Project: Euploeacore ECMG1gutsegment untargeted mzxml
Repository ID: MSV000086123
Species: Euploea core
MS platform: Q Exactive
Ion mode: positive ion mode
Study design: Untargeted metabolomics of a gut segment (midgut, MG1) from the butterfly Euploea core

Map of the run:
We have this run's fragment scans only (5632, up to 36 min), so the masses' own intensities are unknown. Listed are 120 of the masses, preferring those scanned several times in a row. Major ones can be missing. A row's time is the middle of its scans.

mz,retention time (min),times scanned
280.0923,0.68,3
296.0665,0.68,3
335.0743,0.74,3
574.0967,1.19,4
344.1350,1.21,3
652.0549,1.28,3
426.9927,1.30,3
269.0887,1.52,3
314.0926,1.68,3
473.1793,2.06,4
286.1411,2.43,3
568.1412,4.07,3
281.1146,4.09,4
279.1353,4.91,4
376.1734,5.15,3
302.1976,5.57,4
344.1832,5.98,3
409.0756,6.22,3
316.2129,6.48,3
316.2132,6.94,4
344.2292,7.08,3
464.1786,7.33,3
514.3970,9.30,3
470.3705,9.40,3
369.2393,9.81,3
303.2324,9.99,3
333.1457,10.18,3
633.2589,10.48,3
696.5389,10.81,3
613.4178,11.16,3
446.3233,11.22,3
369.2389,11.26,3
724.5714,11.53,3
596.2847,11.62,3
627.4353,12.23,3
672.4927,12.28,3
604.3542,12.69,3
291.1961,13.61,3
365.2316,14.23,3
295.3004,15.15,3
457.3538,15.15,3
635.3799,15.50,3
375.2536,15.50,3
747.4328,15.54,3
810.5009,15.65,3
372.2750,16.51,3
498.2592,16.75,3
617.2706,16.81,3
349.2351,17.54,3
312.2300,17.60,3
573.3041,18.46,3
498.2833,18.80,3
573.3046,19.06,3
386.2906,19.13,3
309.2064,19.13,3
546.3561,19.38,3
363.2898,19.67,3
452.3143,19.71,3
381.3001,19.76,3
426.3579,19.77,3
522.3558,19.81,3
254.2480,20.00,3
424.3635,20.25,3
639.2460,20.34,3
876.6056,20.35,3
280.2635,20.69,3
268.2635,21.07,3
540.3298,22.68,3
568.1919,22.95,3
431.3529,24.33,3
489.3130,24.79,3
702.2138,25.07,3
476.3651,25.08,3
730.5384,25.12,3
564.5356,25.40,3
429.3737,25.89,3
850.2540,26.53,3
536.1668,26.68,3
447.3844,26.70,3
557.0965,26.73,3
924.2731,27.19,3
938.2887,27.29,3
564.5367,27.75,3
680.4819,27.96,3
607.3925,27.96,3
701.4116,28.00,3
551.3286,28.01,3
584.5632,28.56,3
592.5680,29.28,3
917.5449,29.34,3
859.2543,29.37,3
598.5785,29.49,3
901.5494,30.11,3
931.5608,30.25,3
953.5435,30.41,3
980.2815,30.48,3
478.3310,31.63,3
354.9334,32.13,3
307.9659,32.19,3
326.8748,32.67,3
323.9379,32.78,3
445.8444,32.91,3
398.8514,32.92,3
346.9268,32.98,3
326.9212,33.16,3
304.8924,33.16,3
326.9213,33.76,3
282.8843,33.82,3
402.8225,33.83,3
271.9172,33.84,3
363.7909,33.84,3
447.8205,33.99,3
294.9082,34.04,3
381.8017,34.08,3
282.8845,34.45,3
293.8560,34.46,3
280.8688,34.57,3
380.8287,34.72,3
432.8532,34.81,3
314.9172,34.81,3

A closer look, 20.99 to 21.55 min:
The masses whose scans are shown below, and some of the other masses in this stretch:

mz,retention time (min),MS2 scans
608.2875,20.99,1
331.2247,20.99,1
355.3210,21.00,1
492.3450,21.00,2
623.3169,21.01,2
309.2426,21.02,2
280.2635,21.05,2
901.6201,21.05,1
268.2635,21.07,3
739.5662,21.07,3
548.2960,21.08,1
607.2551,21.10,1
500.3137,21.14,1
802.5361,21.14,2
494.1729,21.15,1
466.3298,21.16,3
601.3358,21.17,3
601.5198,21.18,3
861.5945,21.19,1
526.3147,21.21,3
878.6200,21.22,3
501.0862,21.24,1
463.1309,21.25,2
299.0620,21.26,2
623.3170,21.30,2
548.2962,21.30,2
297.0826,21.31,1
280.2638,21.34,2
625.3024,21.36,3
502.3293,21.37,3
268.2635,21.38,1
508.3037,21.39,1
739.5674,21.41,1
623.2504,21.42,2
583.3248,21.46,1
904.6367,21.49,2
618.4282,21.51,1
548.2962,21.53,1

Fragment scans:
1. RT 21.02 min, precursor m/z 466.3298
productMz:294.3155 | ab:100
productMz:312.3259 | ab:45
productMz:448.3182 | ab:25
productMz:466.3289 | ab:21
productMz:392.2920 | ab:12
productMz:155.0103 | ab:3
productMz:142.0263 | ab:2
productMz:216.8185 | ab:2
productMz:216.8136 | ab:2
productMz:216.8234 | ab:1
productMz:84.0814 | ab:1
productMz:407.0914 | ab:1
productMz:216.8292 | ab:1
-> Likely formula C23H48NO6P ([M+H]+, ion C23H49NO6P+). Confidence 0.98.
Peaks:
  294.3155 C20H40N+
  312.3259 C20H42NO+
  392.2920 C20H43NO4P+
  448.3182 C23H47NO5P+
  466.3289 precursor

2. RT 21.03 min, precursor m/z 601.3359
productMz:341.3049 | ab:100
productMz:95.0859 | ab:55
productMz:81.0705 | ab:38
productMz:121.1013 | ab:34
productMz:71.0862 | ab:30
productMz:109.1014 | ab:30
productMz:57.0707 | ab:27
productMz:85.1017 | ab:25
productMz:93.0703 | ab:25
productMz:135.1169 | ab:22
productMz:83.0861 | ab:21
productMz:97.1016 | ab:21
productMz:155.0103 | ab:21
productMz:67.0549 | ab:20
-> Tentatively the lipid LPI 18:0 (C27H53O12P, [M+H]+). Confidence 0.52.
Peaks:
  57.0707 C4H9+
  67.0549 C5H7+
  71.0862 C5H11+
  81.0705 C6H9+
  83.0861 C6H11+
  85.1017 C6H13+
  93.0703 C7H9+
  95.0859 C7H11+
  97.1016 C7H13+
  109.1014 C8H13+
  121.1013 C9H13+
  135.1169 C10H15+
  155.0103 C3H8O5P+
  341.3049 C21H41O3+

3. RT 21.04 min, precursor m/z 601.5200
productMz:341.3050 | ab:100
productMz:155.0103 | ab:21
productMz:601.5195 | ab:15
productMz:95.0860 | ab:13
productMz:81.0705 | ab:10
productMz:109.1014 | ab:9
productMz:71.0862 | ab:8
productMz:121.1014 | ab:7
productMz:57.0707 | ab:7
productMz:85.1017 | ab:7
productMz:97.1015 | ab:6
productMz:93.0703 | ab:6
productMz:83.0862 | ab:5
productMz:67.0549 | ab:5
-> Best ion formula, uncertain: C39H69O4+.
Peaks:
  57.0707 C4H9+
  67.0549 C5H7+
  71.0862 C5H11+
  81.0705 C6H9+
  83.0862 C6H11+
  85.1017 C6H13+
  93.0703 C7H9+
  95.0860 C7H11+
  97.1015 C7H13+
  109.1014 C8H13+
  121.1014 C9H13+
  341.3050 C21H41O3+
  601.5195 precursor

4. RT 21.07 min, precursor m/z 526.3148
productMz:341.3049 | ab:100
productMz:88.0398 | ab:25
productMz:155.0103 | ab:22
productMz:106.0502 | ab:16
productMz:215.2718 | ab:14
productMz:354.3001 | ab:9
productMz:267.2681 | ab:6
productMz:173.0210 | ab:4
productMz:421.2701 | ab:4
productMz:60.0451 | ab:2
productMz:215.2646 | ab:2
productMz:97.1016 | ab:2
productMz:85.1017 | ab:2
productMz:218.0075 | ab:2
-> Level 3: C24H48NO9P | [M+H]+ | LPS 18:0 or isomer.
Peaks:
  97.1016 C7H13+
  106.0502 C3H8NO3+
  155.0103 C3H8O5P+
  173.0210 C3H10O6P+
  267.2681 C18H35O+
  341.3049 C21H41O3+
  354.3001 C21H40NO3+
  421.2701 C21H42O6P+

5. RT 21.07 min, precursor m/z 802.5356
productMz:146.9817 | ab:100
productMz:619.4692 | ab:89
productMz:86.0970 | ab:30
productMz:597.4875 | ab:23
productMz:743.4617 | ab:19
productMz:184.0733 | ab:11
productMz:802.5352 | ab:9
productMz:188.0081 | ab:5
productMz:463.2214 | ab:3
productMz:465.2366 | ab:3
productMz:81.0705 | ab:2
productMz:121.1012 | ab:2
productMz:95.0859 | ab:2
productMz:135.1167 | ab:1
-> Likely formula C44H78NO8P ([M+Na]+, ion C44H78NNaO8P+). Confidence 0.96.
Peaks:
  86.0970 C5H12N+
  146.9817 C2H5NaO4P+
  188.0081 C4H8NNaO4P+
  743.4617 C41H69NaO8P+
  802.5352 precursor

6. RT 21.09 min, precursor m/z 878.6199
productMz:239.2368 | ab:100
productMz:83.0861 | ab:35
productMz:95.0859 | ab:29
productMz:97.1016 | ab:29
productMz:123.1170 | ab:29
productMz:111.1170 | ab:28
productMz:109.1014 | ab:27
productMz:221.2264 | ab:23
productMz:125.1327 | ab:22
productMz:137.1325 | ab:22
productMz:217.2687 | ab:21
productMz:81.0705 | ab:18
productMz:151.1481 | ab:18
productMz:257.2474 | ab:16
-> Small ions: 151.1481 C11H19+, 137.1325 C10H17+, 125.1327 C9H17+, 123.1170 C9H15+, 111.1170 C8H15+, 109.1014 C8H13+, 97.1016 C7H13+, 95.0859 C7H11+, 83.0861 C6H11+, 81.0705 C6H9+.

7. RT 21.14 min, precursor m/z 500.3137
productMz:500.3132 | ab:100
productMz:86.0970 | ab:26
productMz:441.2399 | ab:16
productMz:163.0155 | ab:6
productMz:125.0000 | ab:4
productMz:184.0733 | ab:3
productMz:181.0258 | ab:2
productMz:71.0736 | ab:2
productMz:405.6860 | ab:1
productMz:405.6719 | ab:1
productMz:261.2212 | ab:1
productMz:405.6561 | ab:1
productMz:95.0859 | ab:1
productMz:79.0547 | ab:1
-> Tentatively the lipid LPC 18:3 (C26H48NO7P, [M+H-H2O]+). Confidence 0.64.
Peaks:
  86.0970 C5H12N+
  125.0000 C2H6O4P+
  163.0155 C5H8O4P+
  181.0258 C5H10O5P+
  184.0733 C5H15NO4P+
  441.2399 C23H38O6P+
  500.3132 precursor

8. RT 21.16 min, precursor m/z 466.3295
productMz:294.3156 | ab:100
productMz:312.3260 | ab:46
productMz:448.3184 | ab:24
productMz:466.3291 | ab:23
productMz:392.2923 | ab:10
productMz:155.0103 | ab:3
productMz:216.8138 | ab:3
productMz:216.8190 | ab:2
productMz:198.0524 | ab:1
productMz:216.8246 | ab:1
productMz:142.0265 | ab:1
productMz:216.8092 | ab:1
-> Likely formula C23H48NO6P ([M+H]+, ion C23H49NO6P+). Confidence 0.98. Class: Glycerophospholipids.
Peaks:
  294.3156 C20H40N+
  312.3260 C20H42NO+
  392.2923 C20H43NO4P+
  448.3184 C23H47NO5P+
  466.3291 precursor

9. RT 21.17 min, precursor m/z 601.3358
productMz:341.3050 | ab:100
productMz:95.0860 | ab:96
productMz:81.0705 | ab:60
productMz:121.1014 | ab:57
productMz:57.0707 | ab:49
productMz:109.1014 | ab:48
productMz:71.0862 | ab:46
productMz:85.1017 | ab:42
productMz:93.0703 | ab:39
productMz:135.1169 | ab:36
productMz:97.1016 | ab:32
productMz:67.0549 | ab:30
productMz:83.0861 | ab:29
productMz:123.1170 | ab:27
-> Probably LPI 18:0, C27H53O12P, as [M+H]+. Confidence 0.89.
Peaks:
  57.0707 C4H9+
  67.0549 C5H7+
  71.0862 C5H11+
  81.0705 C6H9+
  83.0861 C6H11+
  85.1017 C6H13+
  93.0703 C7H9+
  95.0860 C7H11+
  97.1016 C7H13+
  109.1014 C8H13+
  121.1014 C9H13+
  123.1170 C9H15+
  135.1169 C10H15+
  341.3050 C21H41O3+

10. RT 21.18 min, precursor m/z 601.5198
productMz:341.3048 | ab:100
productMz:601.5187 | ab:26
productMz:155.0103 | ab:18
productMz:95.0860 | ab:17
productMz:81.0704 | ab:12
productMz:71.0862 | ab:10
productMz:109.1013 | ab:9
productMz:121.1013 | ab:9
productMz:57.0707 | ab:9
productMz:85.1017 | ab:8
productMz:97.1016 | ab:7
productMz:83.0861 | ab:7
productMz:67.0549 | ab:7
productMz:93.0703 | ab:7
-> Best ion formula, uncertain: C39H69O4+.
Peaks:
  57.0707 C4H9+
  67.0549 C5H7+
  71.0862 C5H11+
  81.0704 C6H9+
  83.0861 C6H11+
  85.1017 C6H13+
  93.0703 C7H9+
  95.0860 C7H11+
  97.1016 C7H13+
  109.1013 C8H13+
  121.1013 C9H13+
  341.3048 C21H41O3+
  601.5187 precursor

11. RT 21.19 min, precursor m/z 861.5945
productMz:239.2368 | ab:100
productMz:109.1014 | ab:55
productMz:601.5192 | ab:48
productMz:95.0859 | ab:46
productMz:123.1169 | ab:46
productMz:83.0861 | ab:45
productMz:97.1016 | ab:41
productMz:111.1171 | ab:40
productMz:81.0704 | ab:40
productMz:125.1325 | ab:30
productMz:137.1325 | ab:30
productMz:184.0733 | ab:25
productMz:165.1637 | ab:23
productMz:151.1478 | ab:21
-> Small ions: 165.1637 C12H21+, 151.1478 C11H19+, 137.1325 C10H17+, 125.1325 C9H17+, 123.1169 C9H15+, 111.1171 C8H15+, 109.1014 C8H13+, 97.1016 C7H13+, 95.0859 C7H11+, 83.0861 C6H11+, 81.0704 C6H9+.

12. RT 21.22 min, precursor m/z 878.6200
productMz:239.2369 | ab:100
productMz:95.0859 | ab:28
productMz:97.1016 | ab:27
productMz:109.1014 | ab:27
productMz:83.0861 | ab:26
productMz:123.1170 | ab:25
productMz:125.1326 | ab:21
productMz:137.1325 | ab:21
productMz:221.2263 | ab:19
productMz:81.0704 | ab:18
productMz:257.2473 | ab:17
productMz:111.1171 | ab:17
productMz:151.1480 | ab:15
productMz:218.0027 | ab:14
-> Small ions: 151.1480 C11H19+, 137.1325 C10H17+, 125.1326 C9H17+, 123.1170 C9H15+, 111.1171 C8H15+, 109.1014 C8H13+, 97.1016 C7H13+, 95.0859 C7H11+, 83.0861 C6H11+, 81.0704 C6H9+.

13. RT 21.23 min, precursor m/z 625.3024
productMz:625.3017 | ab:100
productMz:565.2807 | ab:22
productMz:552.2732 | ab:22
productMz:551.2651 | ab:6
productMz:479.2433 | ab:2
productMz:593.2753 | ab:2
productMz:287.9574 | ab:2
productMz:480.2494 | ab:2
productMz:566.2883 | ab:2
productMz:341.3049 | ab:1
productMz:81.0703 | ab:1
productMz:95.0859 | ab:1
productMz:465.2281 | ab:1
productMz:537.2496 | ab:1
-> Likely formula C36H40N4O6 ([M+H]+, ion C36H41N4O6+). Confidence 0.88.
Peaks:
  81.0703 C6H9+
  95.0859 C7H11+
  480.2494 C27H34N3O5+
  551.2651 C33H35N4O4+
  552.2732 C35H38NO5+
  565.2807 C34H37N4O4+
  593.2753 C35H37N4O5+
  625.3017 precursor
Possible structures for C36H40N4O6 [M+H]+ (probability):
  0.10 COC(=O)CCC1=C(C)c2cc3[nH]c(cc3C)cc3[nH]c(cc4nc(cc1n2)C(CCC(=O)OC)=C4C)c(CCC(=O)OC)c3C
  0.03 COC(=O)CCC1=C(C)c2cc3[nH]c(cc4[nH]c(cc5nc(cc1n2)C(CCC(=O)OC)=C5C)c(=C(C)O)c4C)c(=C(C)O)c3C
  0.87 none of these

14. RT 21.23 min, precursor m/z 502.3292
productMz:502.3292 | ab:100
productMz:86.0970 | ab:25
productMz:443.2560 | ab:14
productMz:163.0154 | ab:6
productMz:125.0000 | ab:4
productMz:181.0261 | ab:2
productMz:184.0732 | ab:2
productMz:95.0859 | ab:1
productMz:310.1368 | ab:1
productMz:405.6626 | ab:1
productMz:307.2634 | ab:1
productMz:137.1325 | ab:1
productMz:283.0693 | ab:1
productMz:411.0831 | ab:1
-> Best ion formula, uncertain: C26H49NO6P+. Confidence 0.82.
Peaks:
  86.0970 C5H12N+
  95.0859 C7H11+
  125.0000 C2H6O4P+
  163.0154 C5H8O4P+
  181.0261 C5H10O5P+
  184.0732 C5H15NO4P+
  443.2560 C23H40O6P+
  502.3292 precursor

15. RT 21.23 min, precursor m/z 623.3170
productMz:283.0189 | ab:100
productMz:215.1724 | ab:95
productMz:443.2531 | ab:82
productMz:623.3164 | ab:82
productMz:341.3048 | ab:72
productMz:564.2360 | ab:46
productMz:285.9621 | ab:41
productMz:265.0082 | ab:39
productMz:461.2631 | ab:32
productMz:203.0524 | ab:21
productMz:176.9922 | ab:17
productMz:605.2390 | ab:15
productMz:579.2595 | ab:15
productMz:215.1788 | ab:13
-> Tentatively the lipid LPI 18:0 (C27H53O12P, [M+Na]+). Confidence 0.68.
Peaks:
  176.9922 C3H7NaO5P+
  203.0524 C6H12NaO6+
  215.1788 C16H23+
  265.0082 C6H11NaO8P+
  283.0189 C6H13NaO9P+
  341.3048 C21H41O3+
  443.2531 C21H41NaO6P+
  461.2631 C21H43NaO7P+
  623.3164 precursor

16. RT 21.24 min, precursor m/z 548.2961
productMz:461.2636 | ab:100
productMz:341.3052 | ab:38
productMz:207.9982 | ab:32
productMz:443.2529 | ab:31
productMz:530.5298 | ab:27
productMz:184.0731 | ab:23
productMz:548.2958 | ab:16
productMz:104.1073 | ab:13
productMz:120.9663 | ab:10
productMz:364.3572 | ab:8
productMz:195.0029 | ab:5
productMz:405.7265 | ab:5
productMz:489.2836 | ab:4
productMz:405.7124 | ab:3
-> Probably LPS 18:0, C24H48NO9P, as [M+Na]+. Confidence 0.89.
Peaks:
  104.1073 C5H14NO+
  195.0029 C3H9NaO6P+
  207.9982 C3H8NNaO6P+
  341.3052 C21H41O3+
  364.3572 C22H47NNaO+
  443.2529 C21H41NaO6P+
  461.2636 C21H43NaO7P+
  548.2958 precursor

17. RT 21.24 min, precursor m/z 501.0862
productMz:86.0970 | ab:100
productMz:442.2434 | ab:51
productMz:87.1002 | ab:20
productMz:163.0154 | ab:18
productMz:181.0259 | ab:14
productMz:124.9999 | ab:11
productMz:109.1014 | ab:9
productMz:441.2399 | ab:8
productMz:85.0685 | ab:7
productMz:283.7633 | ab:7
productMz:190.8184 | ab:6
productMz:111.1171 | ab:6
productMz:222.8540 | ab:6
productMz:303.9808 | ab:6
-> The ion is C23H21F3KN2O3S+. This ion alone may not settle the call. Confidence 0.93.
Peaks:
  86.0970 C5H12N+
  109.1014 C8H13+
  111.1171 C8H15+
  124.9999 C4H6KO2+

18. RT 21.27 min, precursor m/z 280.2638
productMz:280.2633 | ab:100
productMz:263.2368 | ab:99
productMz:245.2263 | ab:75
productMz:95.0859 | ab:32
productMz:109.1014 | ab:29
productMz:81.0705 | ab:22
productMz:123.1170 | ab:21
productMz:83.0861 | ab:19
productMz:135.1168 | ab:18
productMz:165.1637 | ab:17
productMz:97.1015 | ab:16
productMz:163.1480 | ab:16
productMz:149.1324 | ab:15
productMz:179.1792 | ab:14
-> Probably FA 18:2 amide, C18H33NO, as [M+H]+. Confidence 0.72.
Peaks:
  81.0705 C6H9+
  83.0861 C6H11+
  95.0859 C7H11+
  97.1015 C7H13+
  109.1014 C8H13+
  123.1170 C9H15+
  135.1168 C10H15+
  149.1324 C11H17+
  163.1480 C12H19+
  165.1637 C12H21+
  179.1792 C13H23+
  245.2263 C18H29+
  263.2368 C18H31O+
  280.2633 precursor

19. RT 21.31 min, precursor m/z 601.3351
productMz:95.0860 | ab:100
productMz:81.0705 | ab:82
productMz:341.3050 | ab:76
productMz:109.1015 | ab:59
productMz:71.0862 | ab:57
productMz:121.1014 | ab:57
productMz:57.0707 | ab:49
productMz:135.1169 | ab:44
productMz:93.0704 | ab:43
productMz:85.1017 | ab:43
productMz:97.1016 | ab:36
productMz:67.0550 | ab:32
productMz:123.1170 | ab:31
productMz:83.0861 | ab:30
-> Probably LPI 18:0, C27H53O12P, as [M+H]+. Confidence 0.88.
Peaks:
  57.0707 C4H9+
  67.0550 C5H7+
  71.0862 C5H11+
  81.0705 C6H9+
  83.0861 C6H11+
  85.1017 C6H13+
  93.0704 C7H9+
  95.0860 C7H11+
  97.1016 C7H13+
  109.1015 C8H13+
  121.1014 C9H13+
  123.1170 C9H15+
  135.1169 C10H15+
  341.3050 C21H41O3+

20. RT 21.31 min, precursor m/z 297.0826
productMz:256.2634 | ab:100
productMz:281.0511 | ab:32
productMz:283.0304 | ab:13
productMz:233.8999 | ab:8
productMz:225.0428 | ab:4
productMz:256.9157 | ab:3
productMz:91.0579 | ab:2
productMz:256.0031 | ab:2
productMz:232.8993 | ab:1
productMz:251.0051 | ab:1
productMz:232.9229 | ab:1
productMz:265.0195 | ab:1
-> Likely metal adduct ion. Confidence 0.76.

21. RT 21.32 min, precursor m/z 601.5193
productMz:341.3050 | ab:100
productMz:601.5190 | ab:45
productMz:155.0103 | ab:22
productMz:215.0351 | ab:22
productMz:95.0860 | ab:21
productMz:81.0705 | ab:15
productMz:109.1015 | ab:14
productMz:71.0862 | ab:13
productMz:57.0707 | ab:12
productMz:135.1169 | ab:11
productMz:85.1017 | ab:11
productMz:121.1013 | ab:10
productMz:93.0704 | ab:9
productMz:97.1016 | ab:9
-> Best ion formula, uncertain: C39H69O4+.
Peaks:
  57.0707 C4H9+
  71.0862 C5H11+
  81.0705 C6H9+
  85.1017 C6H13+
  93.0704 C7H9+
  95.0860 C7H11+
  97.1016 C7H13+
  109.1015 C8H13+
  121.1013 C9H13+
  135.1169 C10H15+
  341.3050 C21H41O3+
  601.5190 precursor

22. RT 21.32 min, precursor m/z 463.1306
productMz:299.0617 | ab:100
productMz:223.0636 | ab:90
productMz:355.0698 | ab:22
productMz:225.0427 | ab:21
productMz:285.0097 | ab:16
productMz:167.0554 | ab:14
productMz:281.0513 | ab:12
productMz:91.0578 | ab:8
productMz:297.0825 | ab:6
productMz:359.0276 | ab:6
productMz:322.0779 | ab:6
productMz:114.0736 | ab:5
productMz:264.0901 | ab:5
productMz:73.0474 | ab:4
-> Unassigned.

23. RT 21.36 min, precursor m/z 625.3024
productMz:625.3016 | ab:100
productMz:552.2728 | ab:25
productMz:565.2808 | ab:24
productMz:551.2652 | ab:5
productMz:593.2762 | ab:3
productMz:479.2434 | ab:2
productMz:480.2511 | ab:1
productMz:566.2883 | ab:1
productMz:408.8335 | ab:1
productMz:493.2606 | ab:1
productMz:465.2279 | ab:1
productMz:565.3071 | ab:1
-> Likely formula C36H40N4O6 ([M+H]+, ion C36H41N4O6+). Confidence 0.89. Class: Tetrapyrroles and derivatives.
Peaks:
  480.2511 C27H34N3O5+
  551.2652 C33H35N4O4+
  552.2728 C35H38NO5+
  565.2808 C34H37N4O4+
  593.2762 C35H37N4O5+
  625.3016 precursor
Possible structures for C36H40N4O6 [M+H]+ (probability):
  0.10 COC(=O)CCC1=C(C)c2cc3[nH]c(cc3C)cc3[nH]c(cc4nc(cc1n2)C(CCC(=O)OC)=C4C)c(CCC(=O)OC)c3C
  0.03 COC(=O)CCC1=C(C)c2cc3[nH]c(cc4[nH]c(cc5nc(cc1n2)C(CCC(=O)OC)=C5C)c(=C(C)O)c4C)c(=C(C)O)c3C
  0.87 none of these

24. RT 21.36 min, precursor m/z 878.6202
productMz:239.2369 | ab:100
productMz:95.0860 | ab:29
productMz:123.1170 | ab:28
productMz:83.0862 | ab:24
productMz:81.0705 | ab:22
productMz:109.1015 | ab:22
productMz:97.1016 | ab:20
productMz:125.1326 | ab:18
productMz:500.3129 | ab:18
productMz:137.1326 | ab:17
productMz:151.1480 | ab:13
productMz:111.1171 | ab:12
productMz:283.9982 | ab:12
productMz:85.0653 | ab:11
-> Small ions: 151.1480 C11H19+, 137.1326 C10H17+, 125.1326 C9H17+, 123.1170 C9H15+, 111.1171 C8H15+, 109.1015 C8H13+, 97.1016 C7H13+, 95.0860 C7H11+, 85.0653 C5H9O+, 83.0862 C6H11+, 81.0705 C6H9+.

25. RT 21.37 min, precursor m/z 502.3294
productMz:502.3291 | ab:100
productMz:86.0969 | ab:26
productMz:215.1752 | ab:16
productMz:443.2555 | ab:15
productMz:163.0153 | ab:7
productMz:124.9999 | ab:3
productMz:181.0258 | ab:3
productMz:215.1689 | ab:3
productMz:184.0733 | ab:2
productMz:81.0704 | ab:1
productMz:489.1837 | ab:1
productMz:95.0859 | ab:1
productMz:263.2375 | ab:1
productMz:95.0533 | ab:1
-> Best ion formula, uncertain: C26H49NO6P+. Confidence 0.82.
Peaks:
  81.0704 C6H9+
  86.0969 C5H12N+
  124.9999 C2H6O4P+
  163.0153 C5H8O4P+
  181.0258 C5H10O5P+
  184.0733 C5H15NO4P+
  443.2555 C23H40O6P+
  502.3291 precursor

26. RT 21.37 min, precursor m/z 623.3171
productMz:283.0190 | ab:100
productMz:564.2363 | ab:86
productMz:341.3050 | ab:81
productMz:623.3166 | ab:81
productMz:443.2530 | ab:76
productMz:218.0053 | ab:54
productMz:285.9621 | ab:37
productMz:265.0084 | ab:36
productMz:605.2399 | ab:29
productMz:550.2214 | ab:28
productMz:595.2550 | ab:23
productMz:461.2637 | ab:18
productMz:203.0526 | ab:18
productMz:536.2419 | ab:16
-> Probably LPI 18:0, C27H53O12P, as [M+Na]+. Confidence 0.74.
Peaks:
  203.0526 C6H12NaO6+
  218.0053 C7H6O8+•
  265.0084 C6H11NaO8P+
  283.0190 C6H13NaO9P+
  341.3050 C21H41O3+
  443.2530 C21H41NaO6P+
  461.2637 C21H43NaO7P+
  623.3166 precursor

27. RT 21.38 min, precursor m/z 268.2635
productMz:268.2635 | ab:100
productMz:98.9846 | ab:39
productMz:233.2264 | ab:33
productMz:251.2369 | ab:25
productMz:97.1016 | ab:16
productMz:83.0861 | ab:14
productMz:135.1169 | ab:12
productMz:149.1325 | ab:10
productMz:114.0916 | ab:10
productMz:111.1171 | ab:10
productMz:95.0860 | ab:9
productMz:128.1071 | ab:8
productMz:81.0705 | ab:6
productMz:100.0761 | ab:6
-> The ion is C17H34NO+. Confidence 0.97.
Peaks:
  81.0705 C6H9+
  83.0861 C6H11+
  95.0860 C7H11+
  97.1016 C7H13+
  100.0761 C5H10NO+
  111.1171 C8H15+
  114.0916 C6H12NO+
  128.1071 C7H14NO+
  135.1169 C10H15+
  233.2264 C17H29+
  251.2369 C17H31O+
  268.2635 precursor

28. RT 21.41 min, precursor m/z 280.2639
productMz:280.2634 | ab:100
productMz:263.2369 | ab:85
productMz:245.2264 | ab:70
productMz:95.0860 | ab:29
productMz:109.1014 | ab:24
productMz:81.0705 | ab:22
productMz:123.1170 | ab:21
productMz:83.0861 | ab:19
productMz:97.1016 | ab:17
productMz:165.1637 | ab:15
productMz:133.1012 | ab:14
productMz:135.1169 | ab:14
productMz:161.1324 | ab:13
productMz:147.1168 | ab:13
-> Probably FA 18:2 amide, C18H33NO, as [M+H]+. Confidence 0.71.
Peaks:
  81.0705 C6H9+
  83.0861 C6H11+
  95.0860 C7H11+
  97.1016 C7H13+
  109.1014 C8H13+
  123.1170 C9H15+
  133.1012 C10H13+
  135.1169 C10H15+
  147.1168 C11H15+
  165.1637 C12H21+
  245.2264 C18H29+
  263.2369 C18H31O+
  280.2634 precursor

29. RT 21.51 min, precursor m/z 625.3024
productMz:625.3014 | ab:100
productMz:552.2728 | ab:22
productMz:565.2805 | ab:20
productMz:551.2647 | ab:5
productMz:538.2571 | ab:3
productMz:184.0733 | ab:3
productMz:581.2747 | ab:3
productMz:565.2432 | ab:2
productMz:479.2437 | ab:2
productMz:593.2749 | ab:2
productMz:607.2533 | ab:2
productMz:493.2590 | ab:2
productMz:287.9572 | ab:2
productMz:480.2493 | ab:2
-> Likely formula C36H40N4O6 ([M+H]+, ion C36H41N4O6+). Confidence 0.83. Class: Tetrapyrroles and derivatives.
Peaks:
  480.2493 C27H34N3O5+
  538.2571 C34H36NO5+
  551.2647 C33H35N4O4+
  552.2728 C35H38NO5+
  565.2432 C33H33N4O5+
  565.2805 C34H37N4O4+
  581.2747 C34H37N4O5+
  593.2749 C35H37N4O5+
  625.3014 precursor
Possible structures for C36H40N4O6 [M+H]+ (probability):
  0.09 COC(=O)CCC1=C(C)c2cc3[nH]c(cc3C)cc3[nH]c(cc4nc(cc1n2)C(CCC(=O)OC)=C4C)c(CCC(=O)OC)c3C
  0.03 COC(=O)CCC1=C(C)c2cc3[nH]c(cc4[nH]c(cc5nc(cc1n2)C(CCC(=O)OC)=C5C)c(=C(C)O)c4C)c(=C(C)O)c3C
  0.88 none of these

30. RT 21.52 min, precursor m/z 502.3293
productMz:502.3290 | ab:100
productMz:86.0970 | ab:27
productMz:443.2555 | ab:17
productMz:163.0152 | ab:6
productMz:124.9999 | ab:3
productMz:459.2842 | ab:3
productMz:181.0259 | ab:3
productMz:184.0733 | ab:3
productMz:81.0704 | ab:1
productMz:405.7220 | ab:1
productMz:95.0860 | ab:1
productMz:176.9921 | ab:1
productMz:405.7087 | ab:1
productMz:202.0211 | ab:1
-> Probably LPE O-19:1, C24H50NO6P, as [M+Na]+. This ion alone may not settle the call. Confidence 0.76.
Peaks:
  81.0704 C6H9+
  86.0970 C5H12N+
  95.0860 C7H11+
  443.2555 C21H41NaO6P+
  459.2842 C22H45NaO6P+
  502.3290 precursor

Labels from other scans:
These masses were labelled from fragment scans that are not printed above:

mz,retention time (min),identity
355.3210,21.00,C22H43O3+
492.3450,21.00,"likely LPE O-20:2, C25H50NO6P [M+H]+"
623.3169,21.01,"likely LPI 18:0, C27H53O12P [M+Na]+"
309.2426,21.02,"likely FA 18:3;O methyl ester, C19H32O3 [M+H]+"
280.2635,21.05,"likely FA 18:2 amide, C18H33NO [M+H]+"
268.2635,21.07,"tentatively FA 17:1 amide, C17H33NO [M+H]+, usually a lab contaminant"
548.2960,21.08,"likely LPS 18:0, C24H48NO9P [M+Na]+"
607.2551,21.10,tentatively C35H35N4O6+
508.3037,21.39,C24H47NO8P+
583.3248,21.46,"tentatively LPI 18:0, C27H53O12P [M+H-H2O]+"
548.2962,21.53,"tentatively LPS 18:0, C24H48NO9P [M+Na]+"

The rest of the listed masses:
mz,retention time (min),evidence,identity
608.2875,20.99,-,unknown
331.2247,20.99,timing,probably [M+Na]+ of the molecule that gives 309.2426 (likely FA 18:3;O methyl ester)
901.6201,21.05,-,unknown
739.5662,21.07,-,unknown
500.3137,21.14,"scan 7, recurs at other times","tentatively LPC 18:3, C26H48NO7P [M+H-H2O]+ (perhaps background, or a peak's tail)"
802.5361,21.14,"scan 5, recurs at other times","probably C44H78NO8P [M+Na]+ (perhaps background, or a peak's tail)"
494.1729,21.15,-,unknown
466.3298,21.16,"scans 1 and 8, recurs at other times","probably C23H48NO6P [M+H]+ (perhaps background, or a peak's tail)"
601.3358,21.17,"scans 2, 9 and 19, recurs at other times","likely LPI 18:0, C27H53O12P [M+H]+ (perhaps background, or a peak's tail)"
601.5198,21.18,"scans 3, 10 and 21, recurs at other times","tentatively C39H69O4+ (perhaps background, or a peak's tail)"
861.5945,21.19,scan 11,unknown
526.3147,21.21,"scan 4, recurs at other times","tentatively LPS 18:0 or an isomer, C24H48NO9P [M+H]+ (perhaps background, or a peak's tail)"
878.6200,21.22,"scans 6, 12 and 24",unknown
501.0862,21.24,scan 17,probably C23H21F3KN2O3S+
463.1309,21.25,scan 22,unknown
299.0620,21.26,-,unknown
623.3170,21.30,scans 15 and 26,"likely LPI 18:0, C27H53O12P [M+Na]+"
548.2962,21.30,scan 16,"likely LPS 18:0, C24H48NO9P [M+Na]+"
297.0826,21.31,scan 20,probably a metal adduct ion
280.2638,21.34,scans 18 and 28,"likely FA 18:2 amide, C18H33NO [M+H]+"
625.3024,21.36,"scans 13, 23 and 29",probably C36H40N4O6 [M+H]+
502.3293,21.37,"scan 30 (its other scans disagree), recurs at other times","likely LPE O-19:1, C24H50NO6P [M+Na]+ (perhaps background, or a peak's tail)"
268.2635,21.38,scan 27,C17H34NO+
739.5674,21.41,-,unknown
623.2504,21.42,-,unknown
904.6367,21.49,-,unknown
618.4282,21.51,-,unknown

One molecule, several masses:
- At 21.02 min, 2 masses probably come from one molecule, likely FA 18:3;O methyl ester (C19H32O3): 309.2426 [M+H]+ and 331.2247 [M+Na]+.